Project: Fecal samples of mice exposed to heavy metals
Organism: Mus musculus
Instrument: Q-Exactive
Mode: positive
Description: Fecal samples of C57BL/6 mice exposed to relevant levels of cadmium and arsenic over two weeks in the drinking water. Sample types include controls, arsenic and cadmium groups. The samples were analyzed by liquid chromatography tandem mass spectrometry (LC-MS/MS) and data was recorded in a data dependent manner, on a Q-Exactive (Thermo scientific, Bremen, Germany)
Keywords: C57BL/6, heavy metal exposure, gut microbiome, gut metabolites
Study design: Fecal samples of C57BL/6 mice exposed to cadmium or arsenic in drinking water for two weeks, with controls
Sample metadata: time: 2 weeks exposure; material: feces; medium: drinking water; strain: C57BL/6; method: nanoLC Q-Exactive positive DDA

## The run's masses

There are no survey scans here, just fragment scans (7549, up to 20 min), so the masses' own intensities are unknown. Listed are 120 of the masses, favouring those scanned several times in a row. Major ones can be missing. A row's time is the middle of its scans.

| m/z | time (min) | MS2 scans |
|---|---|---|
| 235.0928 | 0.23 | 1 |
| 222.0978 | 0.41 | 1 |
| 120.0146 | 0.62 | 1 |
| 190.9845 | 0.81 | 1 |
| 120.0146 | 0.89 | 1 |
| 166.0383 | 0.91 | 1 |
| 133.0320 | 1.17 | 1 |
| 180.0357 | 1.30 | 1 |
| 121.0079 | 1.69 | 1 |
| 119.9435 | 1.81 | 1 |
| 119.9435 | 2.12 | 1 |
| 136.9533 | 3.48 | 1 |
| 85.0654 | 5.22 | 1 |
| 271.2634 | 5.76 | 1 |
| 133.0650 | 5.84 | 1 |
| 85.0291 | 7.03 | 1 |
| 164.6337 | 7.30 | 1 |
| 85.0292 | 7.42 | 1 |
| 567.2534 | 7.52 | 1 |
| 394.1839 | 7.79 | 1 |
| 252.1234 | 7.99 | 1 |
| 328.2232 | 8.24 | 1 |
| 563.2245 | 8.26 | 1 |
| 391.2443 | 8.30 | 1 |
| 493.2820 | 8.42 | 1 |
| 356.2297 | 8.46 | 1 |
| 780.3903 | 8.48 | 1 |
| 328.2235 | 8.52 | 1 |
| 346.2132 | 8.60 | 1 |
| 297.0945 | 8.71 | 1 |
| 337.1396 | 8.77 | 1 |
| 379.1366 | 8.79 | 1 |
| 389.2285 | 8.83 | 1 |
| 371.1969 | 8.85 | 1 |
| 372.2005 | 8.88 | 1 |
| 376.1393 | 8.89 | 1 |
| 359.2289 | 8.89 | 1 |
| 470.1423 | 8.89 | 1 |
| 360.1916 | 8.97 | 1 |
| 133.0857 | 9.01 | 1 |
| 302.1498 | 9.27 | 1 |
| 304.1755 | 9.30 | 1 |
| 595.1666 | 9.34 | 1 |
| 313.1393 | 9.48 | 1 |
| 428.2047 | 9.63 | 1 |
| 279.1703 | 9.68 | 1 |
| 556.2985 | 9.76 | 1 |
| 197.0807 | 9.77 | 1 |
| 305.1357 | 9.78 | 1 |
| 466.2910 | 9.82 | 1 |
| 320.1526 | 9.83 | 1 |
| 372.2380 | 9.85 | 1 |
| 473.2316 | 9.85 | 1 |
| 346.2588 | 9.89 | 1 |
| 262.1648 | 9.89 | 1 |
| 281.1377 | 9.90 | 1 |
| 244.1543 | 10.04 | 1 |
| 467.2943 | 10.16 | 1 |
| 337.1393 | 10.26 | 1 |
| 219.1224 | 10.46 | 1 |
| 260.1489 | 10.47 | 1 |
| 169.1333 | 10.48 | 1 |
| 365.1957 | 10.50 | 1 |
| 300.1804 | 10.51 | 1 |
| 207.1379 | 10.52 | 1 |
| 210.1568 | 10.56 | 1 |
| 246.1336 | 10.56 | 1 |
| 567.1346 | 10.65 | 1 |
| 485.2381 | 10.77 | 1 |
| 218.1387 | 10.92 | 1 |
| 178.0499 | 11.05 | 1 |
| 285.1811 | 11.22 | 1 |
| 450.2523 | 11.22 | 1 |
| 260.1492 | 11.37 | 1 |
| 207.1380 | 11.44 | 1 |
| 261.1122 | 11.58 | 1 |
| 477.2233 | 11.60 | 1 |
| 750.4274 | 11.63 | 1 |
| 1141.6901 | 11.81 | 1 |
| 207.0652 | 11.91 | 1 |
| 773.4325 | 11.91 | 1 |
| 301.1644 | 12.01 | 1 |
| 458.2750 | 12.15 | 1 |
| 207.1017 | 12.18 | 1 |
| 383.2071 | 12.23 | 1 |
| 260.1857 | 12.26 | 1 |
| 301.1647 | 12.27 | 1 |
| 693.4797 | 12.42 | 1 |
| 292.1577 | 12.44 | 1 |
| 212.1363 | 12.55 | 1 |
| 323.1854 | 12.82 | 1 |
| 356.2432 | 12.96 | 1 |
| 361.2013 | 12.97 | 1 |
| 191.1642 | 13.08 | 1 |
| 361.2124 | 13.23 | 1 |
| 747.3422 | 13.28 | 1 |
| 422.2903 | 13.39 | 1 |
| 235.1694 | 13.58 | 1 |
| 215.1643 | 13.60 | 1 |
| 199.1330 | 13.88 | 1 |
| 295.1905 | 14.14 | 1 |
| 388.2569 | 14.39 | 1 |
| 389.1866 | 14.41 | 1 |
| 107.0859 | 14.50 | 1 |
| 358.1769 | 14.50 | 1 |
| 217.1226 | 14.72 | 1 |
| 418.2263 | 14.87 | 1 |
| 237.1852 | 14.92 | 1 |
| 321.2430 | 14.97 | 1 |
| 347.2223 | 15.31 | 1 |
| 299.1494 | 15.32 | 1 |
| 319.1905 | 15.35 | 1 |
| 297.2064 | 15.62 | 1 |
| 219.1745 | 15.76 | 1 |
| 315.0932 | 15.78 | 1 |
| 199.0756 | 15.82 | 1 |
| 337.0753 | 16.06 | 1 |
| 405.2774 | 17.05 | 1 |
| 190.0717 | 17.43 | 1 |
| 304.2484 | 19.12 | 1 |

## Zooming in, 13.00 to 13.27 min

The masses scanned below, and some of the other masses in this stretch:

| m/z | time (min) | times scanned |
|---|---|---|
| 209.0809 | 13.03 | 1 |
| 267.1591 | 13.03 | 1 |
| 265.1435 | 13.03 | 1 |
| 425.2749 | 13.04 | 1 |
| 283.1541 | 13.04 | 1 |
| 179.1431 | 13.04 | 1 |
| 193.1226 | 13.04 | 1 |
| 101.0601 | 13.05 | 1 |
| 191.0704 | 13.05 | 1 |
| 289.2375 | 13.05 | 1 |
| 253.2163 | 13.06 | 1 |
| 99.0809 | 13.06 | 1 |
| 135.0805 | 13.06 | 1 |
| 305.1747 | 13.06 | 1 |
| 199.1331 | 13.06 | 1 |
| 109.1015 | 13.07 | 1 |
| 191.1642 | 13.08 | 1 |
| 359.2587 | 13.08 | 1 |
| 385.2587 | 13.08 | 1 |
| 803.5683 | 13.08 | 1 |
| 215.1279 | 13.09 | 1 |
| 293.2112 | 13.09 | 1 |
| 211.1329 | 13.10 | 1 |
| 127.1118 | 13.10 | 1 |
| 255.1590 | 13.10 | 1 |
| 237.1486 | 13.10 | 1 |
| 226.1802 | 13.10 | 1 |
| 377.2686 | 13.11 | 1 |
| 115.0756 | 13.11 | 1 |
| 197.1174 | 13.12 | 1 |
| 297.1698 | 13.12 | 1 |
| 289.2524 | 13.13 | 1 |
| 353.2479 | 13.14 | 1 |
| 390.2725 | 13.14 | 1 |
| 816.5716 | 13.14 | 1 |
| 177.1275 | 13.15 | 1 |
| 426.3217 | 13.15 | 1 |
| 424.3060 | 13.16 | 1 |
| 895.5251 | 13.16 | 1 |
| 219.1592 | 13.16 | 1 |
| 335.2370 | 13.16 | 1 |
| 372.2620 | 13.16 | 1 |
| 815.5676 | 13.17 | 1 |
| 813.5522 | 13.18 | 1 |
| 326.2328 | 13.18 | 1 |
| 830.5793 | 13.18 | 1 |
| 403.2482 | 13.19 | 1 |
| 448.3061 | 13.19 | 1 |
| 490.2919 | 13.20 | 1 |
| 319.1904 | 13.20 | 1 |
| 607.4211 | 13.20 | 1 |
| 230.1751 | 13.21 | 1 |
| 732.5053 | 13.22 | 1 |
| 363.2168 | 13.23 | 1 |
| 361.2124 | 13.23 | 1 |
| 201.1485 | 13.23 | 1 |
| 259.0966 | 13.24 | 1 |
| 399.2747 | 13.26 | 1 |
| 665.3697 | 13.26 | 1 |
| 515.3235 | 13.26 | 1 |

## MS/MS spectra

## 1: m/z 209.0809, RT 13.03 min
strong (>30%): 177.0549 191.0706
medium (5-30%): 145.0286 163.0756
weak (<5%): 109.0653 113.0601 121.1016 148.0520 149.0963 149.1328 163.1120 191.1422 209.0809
Likely formula C11H12O4 ([M+H]+, ion C11H13O4+).
Peak formulas, by exact mass: m/z 209.0809 C11H13O4+ (precursor) | m/z 191.0706 C11H11O3+ loss of H2O | m/z 177.0549 C10H9O3+ loss of CH4O | m/z 163.0756 C10H11O2+ loss of CH2O2 | m/z 145.0286 C9H5O2+
Possible structures for C11H12O4 [M+H]+ (probability): 15% Sinapaldehyde, COc1cc(C=CC=O)cc(OC)c1O | 3% 3,4-Dimethoxycinnamic acid, COc1ccc(C=CC(=O)O)cc1OC | 82% something else

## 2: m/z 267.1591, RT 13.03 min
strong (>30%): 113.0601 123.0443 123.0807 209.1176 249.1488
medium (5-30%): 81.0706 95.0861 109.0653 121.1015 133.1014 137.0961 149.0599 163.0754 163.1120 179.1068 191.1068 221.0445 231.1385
Composition C15H23O4+; not identified further.
Peak formulas, by exact mass: m/z 249.1488 C15H21O3+ loss of H2O | m/z 231.1385 C15H19O2+ loss of 2 H2O | m/z 209.1176 C12H17O3+ loss of C3H6O | m/z 191.1068 C12H15O2+ loss of C3H8O2 | m/z 179.1068 C11H15O2+ loss of C4H8O2 | m/z 163.1120 C11H15O+ | m/z 163.0754 C10H11O2+ | m/z 149.0599 C9H9O2+ | m/z 137.0961 C9H13O+ | m/z 133.1014 C10H13+ | m/z 123.0807 C8H11O+ | m/z 123.0443 C7H7O2+ | m/z 121.1015 C9H13+ | m/z 113.0601 C6H9O2+ | m/z 109.0653 C7H9O+ | m/z 95.0861 C7H11+ | m/z 81.0706 C6H9+

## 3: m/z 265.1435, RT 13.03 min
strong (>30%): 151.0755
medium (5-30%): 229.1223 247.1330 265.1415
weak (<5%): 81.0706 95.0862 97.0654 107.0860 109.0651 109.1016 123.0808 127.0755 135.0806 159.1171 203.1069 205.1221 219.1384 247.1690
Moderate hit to Gamma-CEHC, Cc1c(O)cc2c(c1C)OC(C)(CCC(=O)O)CC2; C15H20O4 as [M+H]+. The formula is firmer than the structure. (Organoheterocyclic compounds > Benzopyrans).
Peak formulas, by exact mass: m/z 265.1415 C15H21O4+ (precursor) | m/z 247.1330 C15H19O3+ loss of H2O | m/z 229.1223 C15H17O2+ loss of 2 H2O | m/z 203.1069 C13H15O2+ loss of C2H6O2 | m/z 151.0755 C9H11O2+ | m/z 123.0808 C8H11O+ | m/z 95.0862 C7H11+

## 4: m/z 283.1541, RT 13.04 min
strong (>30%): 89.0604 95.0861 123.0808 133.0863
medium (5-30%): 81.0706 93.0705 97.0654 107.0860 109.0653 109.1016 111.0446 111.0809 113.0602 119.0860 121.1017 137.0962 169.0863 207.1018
Composition C15H23O5+; not identified further.
Peak formulas, by exact mass: m/z 207.1018 C12H15O3+ loss of C3H8O2 | m/z 169.0863 C9H13O3+ | m/z 137.0962 C9H13O+ | m/z 133.0863 C6H13O3+ | m/z 123.0808 C8H11O+ | m/z 121.1017 C9H13+ | m/z 119.0860 C9H11+ | m/z 113.0602 C6H9O2+ | m/z 111.0809 C7H11O+ | m/z 111.0446 C6H7O2+ | m/z 109.1016 C8H13+ | m/z 109.0653 C7H9O+ | m/z 107.0860 C8H11+ | m/z 97.0654 C6H9O+ | m/z 95.0861 C7H11+ | m/z 93.0705 C7H9+ | m/z 89.0604 C4H9O2+ | m/z 81.0706 C6H9+

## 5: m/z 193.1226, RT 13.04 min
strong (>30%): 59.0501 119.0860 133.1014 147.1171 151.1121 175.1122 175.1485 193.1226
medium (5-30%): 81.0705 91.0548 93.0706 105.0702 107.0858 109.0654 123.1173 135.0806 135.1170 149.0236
Composition C12H17O2+; not identified further.
Peak formulas, by exact mass: m/z 193.1226 C12H17O2+ (precursor) | m/z 175.1122 C12H15O+ loss of H2O | m/z 151.1121 C10H15O+ loss of C2H2O | m/z 147.1171 C11H15+ loss of CH2O2 | m/z 135.1170 C10H15+ loss of C2H2O2 | m/z 135.0806 C9H11O+ loss of C3H6O | m/z 133.1014 C10H13+ loss of C2H4O2 | m/z 123.1173 C9H15+ loss of C3H2O2 | m/z 119.0860 C9H11+ loss of C3H6O2 | m/z 109.0654 C7H9O+ loss of C5H8O | m/z 107.0858 C8H11+ loss of C4H6O2 | m/z 105.0702 C8H9+ loss of C4H8O2 | m/z 93.0706 C7H9+ | m/z 91.0548 C7H7+ | m/z 81.0705 C6H9+ | m/z 59.0501 C3H7O+

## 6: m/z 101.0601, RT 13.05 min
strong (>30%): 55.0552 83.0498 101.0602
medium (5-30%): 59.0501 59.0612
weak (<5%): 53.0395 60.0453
Composition C5H9O2+; not identified further. Likely class: Lactones.
Peak formulas, by exact mass: m/z 101.0602 C5H9O2+ (precursor) | m/z 83.0498 C5H7O+ loss of H2O | m/z 59.0501 C3H7O+ loss of C2H2O | m/z 55.0552 C4H7+ loss of CH2O2

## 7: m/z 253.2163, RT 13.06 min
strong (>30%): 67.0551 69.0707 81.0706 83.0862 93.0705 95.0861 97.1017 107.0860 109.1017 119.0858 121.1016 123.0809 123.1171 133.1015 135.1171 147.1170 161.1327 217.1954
Composition C16H29O2+; not identified further. Likely class: Fatty Acyls.
Peak formulas, by exact mass: m/z 217.1954 C16H25+ loss of 2 H2O | m/z 135.1171 C10H15+ | m/z 133.1015 C10H13+ | m/z 123.1171 C9H15+ | m/z 123.0809 C8H11O+ | m/z 121.1016 C9H13+ | m/z 119.0858 C9H11+ | m/z 109.1017 C8H13+ | m/z 107.0860 C8H11+ | m/z 97.1017 C7H13+ | m/z 95.0861 C7H11+ | m/z 93.0705 C7H9+ | m/z 83.0862 C6H11+ | m/z 81.0706 C6H9+ | m/z 69.0707 C5H9+ | m/z 67.0551 C5H7+

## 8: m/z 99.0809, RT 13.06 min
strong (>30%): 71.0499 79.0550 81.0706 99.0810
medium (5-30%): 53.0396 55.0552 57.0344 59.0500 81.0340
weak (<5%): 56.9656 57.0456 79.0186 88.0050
Composition C6H11O+; not identified further.
Peak formulas, by exact mass: m/z 99.0810 C6H11O+ (precursor) | m/z 81.0706 C6H9+ loss of H2O | m/z 71.0499 C4H7O+ loss of C2H4 | m/z 59.0500 C3H7O+ loss of C3H4 | m/z 57.0344 C3H5O+ loss of C3H6 | m/z 55.0552 C4H7+ loss of C2H4O | m/z 53.0396 C4H5+ loss of C2H6O

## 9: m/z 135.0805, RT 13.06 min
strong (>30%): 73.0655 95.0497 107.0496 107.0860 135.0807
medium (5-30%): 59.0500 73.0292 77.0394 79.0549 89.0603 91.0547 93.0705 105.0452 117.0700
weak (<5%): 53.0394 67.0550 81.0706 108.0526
Composition C9H11O+; not identified further.
Peak formulas, by exact mass: m/z 135.0807 C9H11O+ (precursor) | m/z 117.0700 C9H9+ loss of H2O | m/z 107.0860 C8H11+ loss of CO | m/z 107.0496 C7H7O+ loss of C2H4 | m/z 95.0497 C6H7O+ loss of C3H4 | m/z 93.0705 C7H9+ loss of C2H2O | m/z 91.0547 C7H7+ loss of C2H4O | m/z 81.0706 C6H9+ loss of C3H2O | m/z 79.0549 C6H7+ loss of C3H4O | m/z 77.0394 C6H5+ loss of C3H6O | m/z 67.0550 C5H7+ loss of C4H4O | m/z 59.0500 C3H7O+ loss of C6H4

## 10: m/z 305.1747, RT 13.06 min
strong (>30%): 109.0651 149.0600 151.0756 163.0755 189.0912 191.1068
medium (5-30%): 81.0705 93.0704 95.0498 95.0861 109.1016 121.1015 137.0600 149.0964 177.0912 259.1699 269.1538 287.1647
Composition C18H25O4+; not identified further.
Peak formulas, by exact mass: m/z 287.1647 C18H23O3+ loss of H2O | m/z 269.1538 C18H21O2+ loss of 2 H2O | m/z 259.1699 C17H23O2+ loss of CH2O2 | m/z 191.1068 C12H15O2+ | m/z 189.0912 C12H13O2+ | m/z 177.0912 C11H13O2+ | m/z 163.0755 C10H11O2+ | m/z 151.0756 C9H11O2+ | m/z 149.0964 C10H13O+ | m/z 149.0600 C9H9O2+ | m/z 137.0600 C8H9O2+ | m/z 121.1015 C9H13+ | m/z 109.1016 C8H13+ | m/z 109.0651 C7H9O+ | m/z 95.0861 C7H11+ | m/z 95.0498 C6H7O+ | m/z 93.0704 C7H9+ | m/z 81.0705 C6H9+

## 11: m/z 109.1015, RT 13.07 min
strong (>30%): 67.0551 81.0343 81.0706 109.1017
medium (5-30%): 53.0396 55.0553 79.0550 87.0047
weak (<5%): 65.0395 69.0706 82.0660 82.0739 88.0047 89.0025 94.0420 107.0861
Composition C8H13+; not identified further.
Peak formulas, by exact mass: m/z 109.1017 C8H13+ (precursor) | m/z 81.0706 C6H9+ loss of C2H4 | m/z 79.0550 C6H7+ loss of C2H6 | m/z 67.0551 C5H7+ loss of C3H6 | m/z 55.0553 C4H7+ loss of C4H6 | m/z 53.0396 C4H5+ loss of C4H8

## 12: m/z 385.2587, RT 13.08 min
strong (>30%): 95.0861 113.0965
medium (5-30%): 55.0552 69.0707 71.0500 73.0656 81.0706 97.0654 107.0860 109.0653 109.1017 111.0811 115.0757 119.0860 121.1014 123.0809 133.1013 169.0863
Likely formula C21H36O6 ([M+H]+, ion C21H37O6+).
Peak formulas, by exact mass: m/z 169.0863 C9H13O3+ | m/z 133.1013 C10H13+ | m/z 123.0809 C8H11O+ | m/z 121.1014 C9H13+ | m/z 119.0860 C9H11+ | m/z 115.0757 C6H11O2+ | m/z 113.0965 C7H13O+ | m/z 111.0811 C7H11O+ | m/z 109.1017 C8H13+ | m/z 109.0653 C7H9O+ | m/z 107.0860 C8H11+ | m/z 97.0654 C6H9O+ | m/z 95.0861 C7H11+ | m/z 81.0706 C6H9+ | m/z 73.0656 C4H9O+ | m/z 71.0500 C4H7O+ | m/z 69.0707 C5H9+ | m/z 55.0552 C4H7+

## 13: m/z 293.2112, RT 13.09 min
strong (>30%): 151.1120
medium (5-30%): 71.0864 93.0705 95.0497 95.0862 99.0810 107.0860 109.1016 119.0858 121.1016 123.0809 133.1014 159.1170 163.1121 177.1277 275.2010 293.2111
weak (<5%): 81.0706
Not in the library, but it fragments like FA 18:3;O offset by -2.0157 = -H2. That gives C18H28O3 ([M+H]+). Treat the relationship as a lead only.
Peak formulas, by exact mass: m/z 293.2111 C18H29O3+ (precursor) | m/z 275.2010 C18H27O2+ loss of H2O | m/z 177.1277 C12H17O+ | m/z 163.1121 C11H15O+ | m/z 159.1170 C12H15+ | m/z 151.1120 C10H15O+ | m/z 133.1014 C10H13+ | m/z 123.0809 C8H11O+ | m/z 121.1016 C9H13+ | m/z 119.0858 C9H11+ | m/z 109.1016 C8H13+ | m/z 107.0860 C8H11+ | m/z 99.0810 C6H11O+ | m/z 95.0862 C7H11+ | m/z 95.0497 C6H7O+ | m/z 93.0705 C7H9+ | m/z 81.0706 C6H9+ | m/z 71.0864 C5H11+

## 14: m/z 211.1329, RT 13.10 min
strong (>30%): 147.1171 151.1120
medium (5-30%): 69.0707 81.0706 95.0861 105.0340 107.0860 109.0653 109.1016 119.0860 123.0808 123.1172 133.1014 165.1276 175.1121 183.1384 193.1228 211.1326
Likely formula C12H18O3 ([M+H]+, ion C12H19O3+).
Peak formulas, by exact mass: m/z 211.1326 C12H19O3+ (precursor) | m/z 193.1228 C12H17O2+ loss of H2O | m/z 183.1384 C11H19O2+ loss of CO | m/z 175.1121 C12H15O+ loss of 2 H2O | m/z 165.1276 C11H17O+ loss of CH2O2 | m/z 151.1120 C10H15O+ loss of C2H4O2 | m/z 147.1171 C11H15+ loss of CH2O2 + H2O | m/z 133.1014 C10H13+ loss of C2H6O3 | m/z 123.1172 C9H15+ loss of C3H4O3 | m/z 123.0808 C8H11O+ loss of C4H8O2 | m/z 119.0860 C9H11+ loss of C3H8O3 | m/z 109.1016 C8H13+ | m/z 109.0653 C7H9O+ | m/z 107.0860 C8H11+ | m/z 105.0340 C7H5O+ | m/z 95.0861 C7H11+ | m/z 81.0706 C6H9+ | m/z 69.0707 C5H9+

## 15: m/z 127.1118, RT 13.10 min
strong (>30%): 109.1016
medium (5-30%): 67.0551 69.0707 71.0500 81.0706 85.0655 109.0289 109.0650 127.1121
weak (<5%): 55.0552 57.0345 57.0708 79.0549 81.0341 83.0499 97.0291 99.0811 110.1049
Composition C8H15O+; not identified further. May be an in-source fragment.
Peak formulas, by exact mass: m/z 127.1121 C8H15O+ (precursor) | m/z 109.1016 C8H13+ loss of H2O | m/z 85.0655 C5H9O+ loss of C3H6 | m/z 81.0706 C6H9+ loss of C2H6O | m/z 79.0549 C6H7+ | m/z 71.0500 C4H7O+ loss of C4H8 | m/z 69.0707 C5H9+ loss of C3H6O | m/z 67.0551 C5H7+ loss of C3H8O | m/z 57.0345 C3H5O+ loss of C5H10

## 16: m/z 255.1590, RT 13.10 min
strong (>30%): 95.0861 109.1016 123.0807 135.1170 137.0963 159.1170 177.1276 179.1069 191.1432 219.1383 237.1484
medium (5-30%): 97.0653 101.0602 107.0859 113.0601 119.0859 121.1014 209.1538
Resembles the [M+H]+ spectrum of 7-methylidene-10-oxo-4-propan-2-ylundec-5-enoic acid (C=C(C=CC(CCC(=O)O)C(C)C)CCC(C)=O, m/z 253.1798); the precursor differs by +O -CH2. Formula C14H22O4, [M+H]+. The formula is firmer than the structure.
Peak formulas, by exact mass: m/z 237.1484 C14H21O3+ loss of H2O | m/z 219.1383 C14H19O2+ loss of 2 H2O | m/z 191.1432 C13H19O+ loss of CH2O2 + H2O | m/z 179.1069 C11H15O2+ loss of C3H8O2 | m/z 177.1276 C12H17O+ loss of C2H6O3 | m/z 159.1170 C12H15+ | m/z 137.0963 C9H13O+ | m/z 135.1170 C10H15+ | m/z 123.0807 C8H11O+ | m/z 121.1014 C9H13+ | m/z 119.0859 C9H11+ | m/z 113.0601 C6H9O2+ | m/z 109.1016 C8H13+ | m/z 107.0859 C8H11+ | m/z 101.0602 C5H9O2+ | m/z 97.0653 C6H9O+ | m/z 95.0861 C7H11+

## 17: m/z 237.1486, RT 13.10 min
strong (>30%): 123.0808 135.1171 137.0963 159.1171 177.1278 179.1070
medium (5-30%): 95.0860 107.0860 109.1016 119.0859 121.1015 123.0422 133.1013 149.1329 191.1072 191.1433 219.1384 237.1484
Composition C14H21O3+; not identified further.
Peak formulas, by exact mass: m/z 237.1484 C14H21O3+ (precursor) | m/z 219.1384 C14H19O2+ loss of H2O | m/z 191.1433 C13H19O+ loss of CH2O2 | m/z 191.1072 C12H15O2+ loss of C2H6O | m/z 179.1070 C11H15O2+ loss of C3H6O | m/z 177.1278 C12H17O+ loss of C2H4O2 | m/z 159.1171 C12H15+ loss of C2H6O3 | m/z 149.1329 C11H17+ loss of C3H4O3 | m/z 137.0963 C9H13O+ | m/z 135.1171 C10H15+ | m/z 133.1013 C10H13+ | m/z 123.0808 C8H11O+ | m/z 121.1015 C9H13+ | m/z 119.0859 C9H11+ | m/z 109.1016 C8H13+ | m/z 107.0860 C8H11+ | m/z 95.0860 C7H11+

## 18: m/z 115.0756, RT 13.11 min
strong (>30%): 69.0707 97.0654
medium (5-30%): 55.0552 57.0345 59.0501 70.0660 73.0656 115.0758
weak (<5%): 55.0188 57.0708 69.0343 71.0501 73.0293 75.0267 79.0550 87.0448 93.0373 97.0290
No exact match. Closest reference: Mevalolactone, CC1(O)CCOC(=O)C1 ([M+H]+ 131.0703), shifted by -15.9949 (-O). That gives C6H10O2 ([M+H]+). Most simply one oxygen fewer (a deoxy form), position undetermined. Treat the relationship as a lead only.
Peak formulas, by exact mass: m/z 115.0758 C6H11O2+ (precursor) | m/z 97.0654 C6H9O+ loss of H2O | m/z 87.0448 C4H7O2+ loss of C2H4 | m/z 79.0550 C6H7+ loss of 2 H2O | m/z 73.0656 C4H9O+ loss of C2H2O | m/z 71.0501 C4H7O+ loss of C2H4O | m/z 69.0707 C5H9+ loss of CH2O2 | m/z 69.0343 C4H5O+ loss of C2H6O | m/z 59.0501 C3H7O+ loss of C3H4O | m/z 57.0708 C4H9+ loss of C2H2O2 | m/z 55.0552 C4H7+ loss of C2H4O2

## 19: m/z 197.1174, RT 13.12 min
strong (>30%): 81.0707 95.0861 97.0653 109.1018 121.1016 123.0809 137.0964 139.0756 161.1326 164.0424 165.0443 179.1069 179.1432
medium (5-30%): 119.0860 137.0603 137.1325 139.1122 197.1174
Composition C11H17O3+; not identified further.
Peak formulas, by exact mass: m/z 197.1174 C11H17O3+ (precursor) | m/z 179.1069 C11H15O2+ loss of H2O | m/z 139.1122 C9H15O+ loss of C2H2O2 | m/z 139.0756 C8H11O2+ loss of C3H6O | m/z 137.0964 C9H13O+ loss of C2H4O2 | m/z 137.0603 C8H9O2+ loss of C3H8O | m/z 123.0809 C8H11O+ loss of C3H6O2 | m/z 121.1016 C9H13+ loss of C2H4O3 | m/z 119.0860 C9H11+ loss of C2H6O3 | m/z 109.1018 C8H13+ loss of C3H4O3 | m/z 97.0653 C6H9O+ | m/z 95.0861 C7H11+ | m/z 81.0707 C6H9+

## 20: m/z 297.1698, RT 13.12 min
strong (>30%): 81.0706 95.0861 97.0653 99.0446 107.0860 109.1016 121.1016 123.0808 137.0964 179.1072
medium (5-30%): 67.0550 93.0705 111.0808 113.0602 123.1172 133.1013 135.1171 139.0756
Composition C16H25O5+; not identified further.
Peak formulas, by exact mass: m/z 179.1072 C11H15O2+ | m/z 139.0756 C8H11O2+ | m/z 137.0964 C9H13O+ | m/z 135.1171 C10H15+ | m/z 133.1013 C10H13+ | m/z 123.1172 C9H15+ | m/z 123.0808 C8H11O+ | m/z 121.1016 C9H13+ | m/z 113.0602 C6H9O2+ | m/z 111.0808 C7H11O+ | m/z 109.1016 C8H13+ | m/z 107.0860 C8H11+ | m/z 99.0446 C5H7O2+ | m/z 97.0653 C6H9O+ | m/z 95.0861 C7H11+ | m/z 93.0705 C7H9+ | m/z 81.0706 C6H9+ | m/z 67.0550 C5H7+

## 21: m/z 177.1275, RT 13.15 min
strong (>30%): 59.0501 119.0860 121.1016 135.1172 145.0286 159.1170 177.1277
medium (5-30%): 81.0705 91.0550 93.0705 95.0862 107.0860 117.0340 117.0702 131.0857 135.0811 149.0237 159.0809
Composition C12H17O+; not identified further. May be an in-source fragment.
Peak formulas, by exact mass: m/z 177.1277 C12H17O+ (precursor) | m/z 159.1170 C12H15+ loss of H2O | m/z 135.1172 C10H15+ loss of C2H2O | m/z 135.0811 C9H11O+ loss of C3H6 | m/z 131.0857 C10H11+ loss of C2H6O | m/z 121.1016 C9H13+ loss of C3H4O | m/z 119.0860 C9H11+ loss of C3H6O | m/z 117.0702 C9H9+ loss of C3H8O | m/z 107.0860 C8H11+ loss of C4H6O | m/z 95.0862 C7H11+ loss of C5H6O | m/z 93.0705 C7H9+ loss of C5H8O | m/z 91.0550 C7H7+ loss of C5H10O | m/z 81.0705 C6H9+ loss of C6H8O | m/z 59.0501 C3H7O+

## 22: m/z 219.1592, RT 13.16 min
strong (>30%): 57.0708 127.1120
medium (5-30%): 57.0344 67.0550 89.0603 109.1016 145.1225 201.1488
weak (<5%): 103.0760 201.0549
[M+H]+ of MG 8:0, C11H22O4; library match, given at the level the spectrum supports. (monoacylglycerol).
Peak formulas, by exact mass: m/z 201.1488 C11H21O3+ loss of H2O | m/z 145.1225 C8H17O2+ loss of C3H6O2 | m/z 127.1120 C8H15O+ loss of C3H8O3 | m/z 109.1016 C8H13+ | m/z 103.0760 C5H11O2+ | m/z 89.0603 C4H9O2+ | m/z 67.0550 C5H7+ | m/z 57.0708 C4H9+ | m/z 57.0344 C3H5O+

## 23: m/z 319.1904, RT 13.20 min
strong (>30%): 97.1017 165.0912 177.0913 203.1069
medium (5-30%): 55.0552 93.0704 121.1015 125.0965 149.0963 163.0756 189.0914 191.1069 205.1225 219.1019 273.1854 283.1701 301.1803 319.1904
Composition C19H27O4+; not identified further.
Peak formulas, by exact mass: m/z 319.1904 C19H27O4+ (precursor) | m/z 301.1803 C19H25O3+ loss of H2O | m/z 283.1701 C19H23O2+ loss of 2 H2O | m/z 273.1854 C18H25O2+ loss of CH2O2 | m/z 219.1019 C13H15O3+ | m/z 205.1225 C13H17O2+ | m/z 203.1069 C13H15O2+ | m/z 191.1069 C12H15O2+ | m/z 189.0914 C12H13O2+ | m/z 177.0913 C11H13O2+ | m/z 165.0912 C10H13O2+ | m/z 163.0756 C10H11O2+ | m/z 149.0963 C10H13O+ | m/z 125.0965 C8H13O+ | m/z 121.1015 C9H13+ | m/z 97.1017 C7H13+ | m/z 93.0704 C7H9+ | m/z 55.0552 C4H7+

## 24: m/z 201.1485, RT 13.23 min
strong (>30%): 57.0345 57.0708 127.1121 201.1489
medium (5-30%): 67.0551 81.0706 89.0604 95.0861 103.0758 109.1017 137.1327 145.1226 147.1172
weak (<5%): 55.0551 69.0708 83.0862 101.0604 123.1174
Elutes with scan 22, and the two masses fit one molecule, C11H22O4, as [M+H]+ there and [M+H-H2O]+ here. The ion is then C11H21O3+.
Peak formulas, by exact mass: m/z 201.1489 C11H21O3+ (precursor) | m/z 147.1172 C11H15+ loss of 3 H2O | m/z 145.1226 C8H17O2+ loss of C3H4O | m/z 137.1327 C10H17+ loss of CH2O2 + H2O | m/z 127.1121 C8H15O+ loss of C3H6O2 | m/z 109.1017 C8H13+ loss of C3H8O3 | m/z 103.0758 C5H11O2+ loss of C6H10O | m/z 101.0604 C5H9O2+ | m/z 95.0861 C7H11+ | m/z 83.0862 C6H11+ | m/z 81.0706 C6H9+ | m/z 69.0708 C5H9+ | m/z 67.0551 C5H7+ | m/z 57.0708 C4H9+ | m/z 57.0345 C3H5O+

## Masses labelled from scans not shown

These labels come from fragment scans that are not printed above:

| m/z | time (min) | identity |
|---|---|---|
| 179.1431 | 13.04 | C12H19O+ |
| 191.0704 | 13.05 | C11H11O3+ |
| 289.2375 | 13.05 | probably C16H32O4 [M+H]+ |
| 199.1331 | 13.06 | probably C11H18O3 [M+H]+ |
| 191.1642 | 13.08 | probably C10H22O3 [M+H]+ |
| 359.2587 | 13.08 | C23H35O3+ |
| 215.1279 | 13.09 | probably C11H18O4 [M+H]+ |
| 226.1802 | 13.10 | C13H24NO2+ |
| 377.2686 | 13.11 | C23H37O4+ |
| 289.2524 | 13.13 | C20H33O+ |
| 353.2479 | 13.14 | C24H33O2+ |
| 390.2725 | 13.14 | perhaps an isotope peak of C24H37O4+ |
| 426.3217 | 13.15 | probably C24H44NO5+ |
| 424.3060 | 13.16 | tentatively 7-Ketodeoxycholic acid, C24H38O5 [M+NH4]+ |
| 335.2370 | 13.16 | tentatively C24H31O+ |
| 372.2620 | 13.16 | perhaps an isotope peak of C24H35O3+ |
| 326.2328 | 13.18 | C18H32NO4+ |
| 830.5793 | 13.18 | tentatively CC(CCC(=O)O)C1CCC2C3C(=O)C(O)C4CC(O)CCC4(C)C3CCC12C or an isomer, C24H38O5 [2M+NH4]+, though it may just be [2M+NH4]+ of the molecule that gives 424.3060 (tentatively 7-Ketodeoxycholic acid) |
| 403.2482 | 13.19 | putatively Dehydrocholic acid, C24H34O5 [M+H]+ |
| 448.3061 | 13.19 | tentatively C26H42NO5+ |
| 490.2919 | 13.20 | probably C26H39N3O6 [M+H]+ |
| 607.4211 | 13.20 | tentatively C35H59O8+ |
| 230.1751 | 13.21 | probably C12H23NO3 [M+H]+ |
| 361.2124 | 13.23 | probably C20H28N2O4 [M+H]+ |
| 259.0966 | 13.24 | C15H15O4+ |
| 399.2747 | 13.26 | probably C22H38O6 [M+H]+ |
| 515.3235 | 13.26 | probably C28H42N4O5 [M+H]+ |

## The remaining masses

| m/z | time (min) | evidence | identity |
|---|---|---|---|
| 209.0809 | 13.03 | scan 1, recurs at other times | probably C11H12O4 [M+H]+ (perhaps background, or a peak's tail) |
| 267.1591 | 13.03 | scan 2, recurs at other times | C15H23O4+ (perhaps background, or a peak's tail) |
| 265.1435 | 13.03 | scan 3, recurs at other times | tentatively Gamma-CEHC or an isomer, C15H20O4 [M+H]+ (perhaps background, or a peak's tail) |
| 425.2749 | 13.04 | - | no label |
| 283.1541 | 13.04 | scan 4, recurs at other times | C15H23O5+ (perhaps background, or a peak's tail) |
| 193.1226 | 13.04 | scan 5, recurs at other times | C12H17O2+ (perhaps background, or a peak's tail) |
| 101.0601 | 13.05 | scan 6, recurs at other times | C5H9O2+ (perhaps background, or a peak's tail) |
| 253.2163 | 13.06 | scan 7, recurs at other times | C16H29O2+ (perhaps background, or a peak's tail) |
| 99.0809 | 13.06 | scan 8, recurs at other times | C6H11O+ (perhaps background, or a peak's tail) |
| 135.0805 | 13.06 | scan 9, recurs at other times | C9H11O+ (perhaps background, or a peak's tail) |
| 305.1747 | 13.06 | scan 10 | C18H25O4+ |
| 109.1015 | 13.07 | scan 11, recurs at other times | C8H13+ (perhaps background, or a peak's tail) |
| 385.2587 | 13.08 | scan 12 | probably C21H36O6 [M+H]+ |
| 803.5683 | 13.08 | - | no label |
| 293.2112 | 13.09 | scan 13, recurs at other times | probably C18H28O3 [M+H]+ (perhaps background, or a peak's tail) |
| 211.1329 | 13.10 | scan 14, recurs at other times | probably C12H18O3 [M+H]+ (perhaps background, or a peak's tail) |
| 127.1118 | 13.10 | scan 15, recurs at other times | C8H15O+ (perhaps background, or a peak's tail) |
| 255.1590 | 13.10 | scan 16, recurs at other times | probably C14H22O4 [M+H]+ (perhaps background, or a peak's tail) |
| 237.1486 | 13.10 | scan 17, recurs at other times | C14H21O3+ (perhaps background, or a peak's tail) |
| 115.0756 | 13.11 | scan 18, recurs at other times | probably C6H10O2 [M+H]+ (perhaps background, or a peak's tail) |
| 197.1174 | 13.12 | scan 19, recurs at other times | C11H17O3+ (perhaps background, or a peak's tail) |
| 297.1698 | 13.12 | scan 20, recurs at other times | C16H25O5+ (perhaps background, or a peak's tail) |
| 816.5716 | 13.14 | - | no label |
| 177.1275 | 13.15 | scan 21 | C12H17O+ |
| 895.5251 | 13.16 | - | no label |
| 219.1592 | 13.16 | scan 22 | putatively MG 8:0, C11H22O4 [M+H]+ |
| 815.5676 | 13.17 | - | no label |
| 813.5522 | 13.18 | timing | probably [2M+H]+ of the molecule that gives 424.3060 (tentatively 7-Ketodeoxycholic acid) |
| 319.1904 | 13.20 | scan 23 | C19H27O4+ |
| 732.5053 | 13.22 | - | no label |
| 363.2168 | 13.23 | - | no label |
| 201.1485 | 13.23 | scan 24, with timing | probably [M+H-H2O]+ of the molecule that gives 219.1592 (putatively MG 8:0) |
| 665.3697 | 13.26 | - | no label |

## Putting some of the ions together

- At 13.16 min, 2 masses probably come from one molecule, tentatively 7-Ketodeoxycholic acid (C24H38O5): 424.3060 [M+NH4]+ and 813.5522 [2M+H]+.
- At 13.16 min, 2 masses probably come from one molecule, putatively MG 8:0 (C11H22O4): 219.1592 [M+H]+ and 201.1485 [M+H-H2O]+.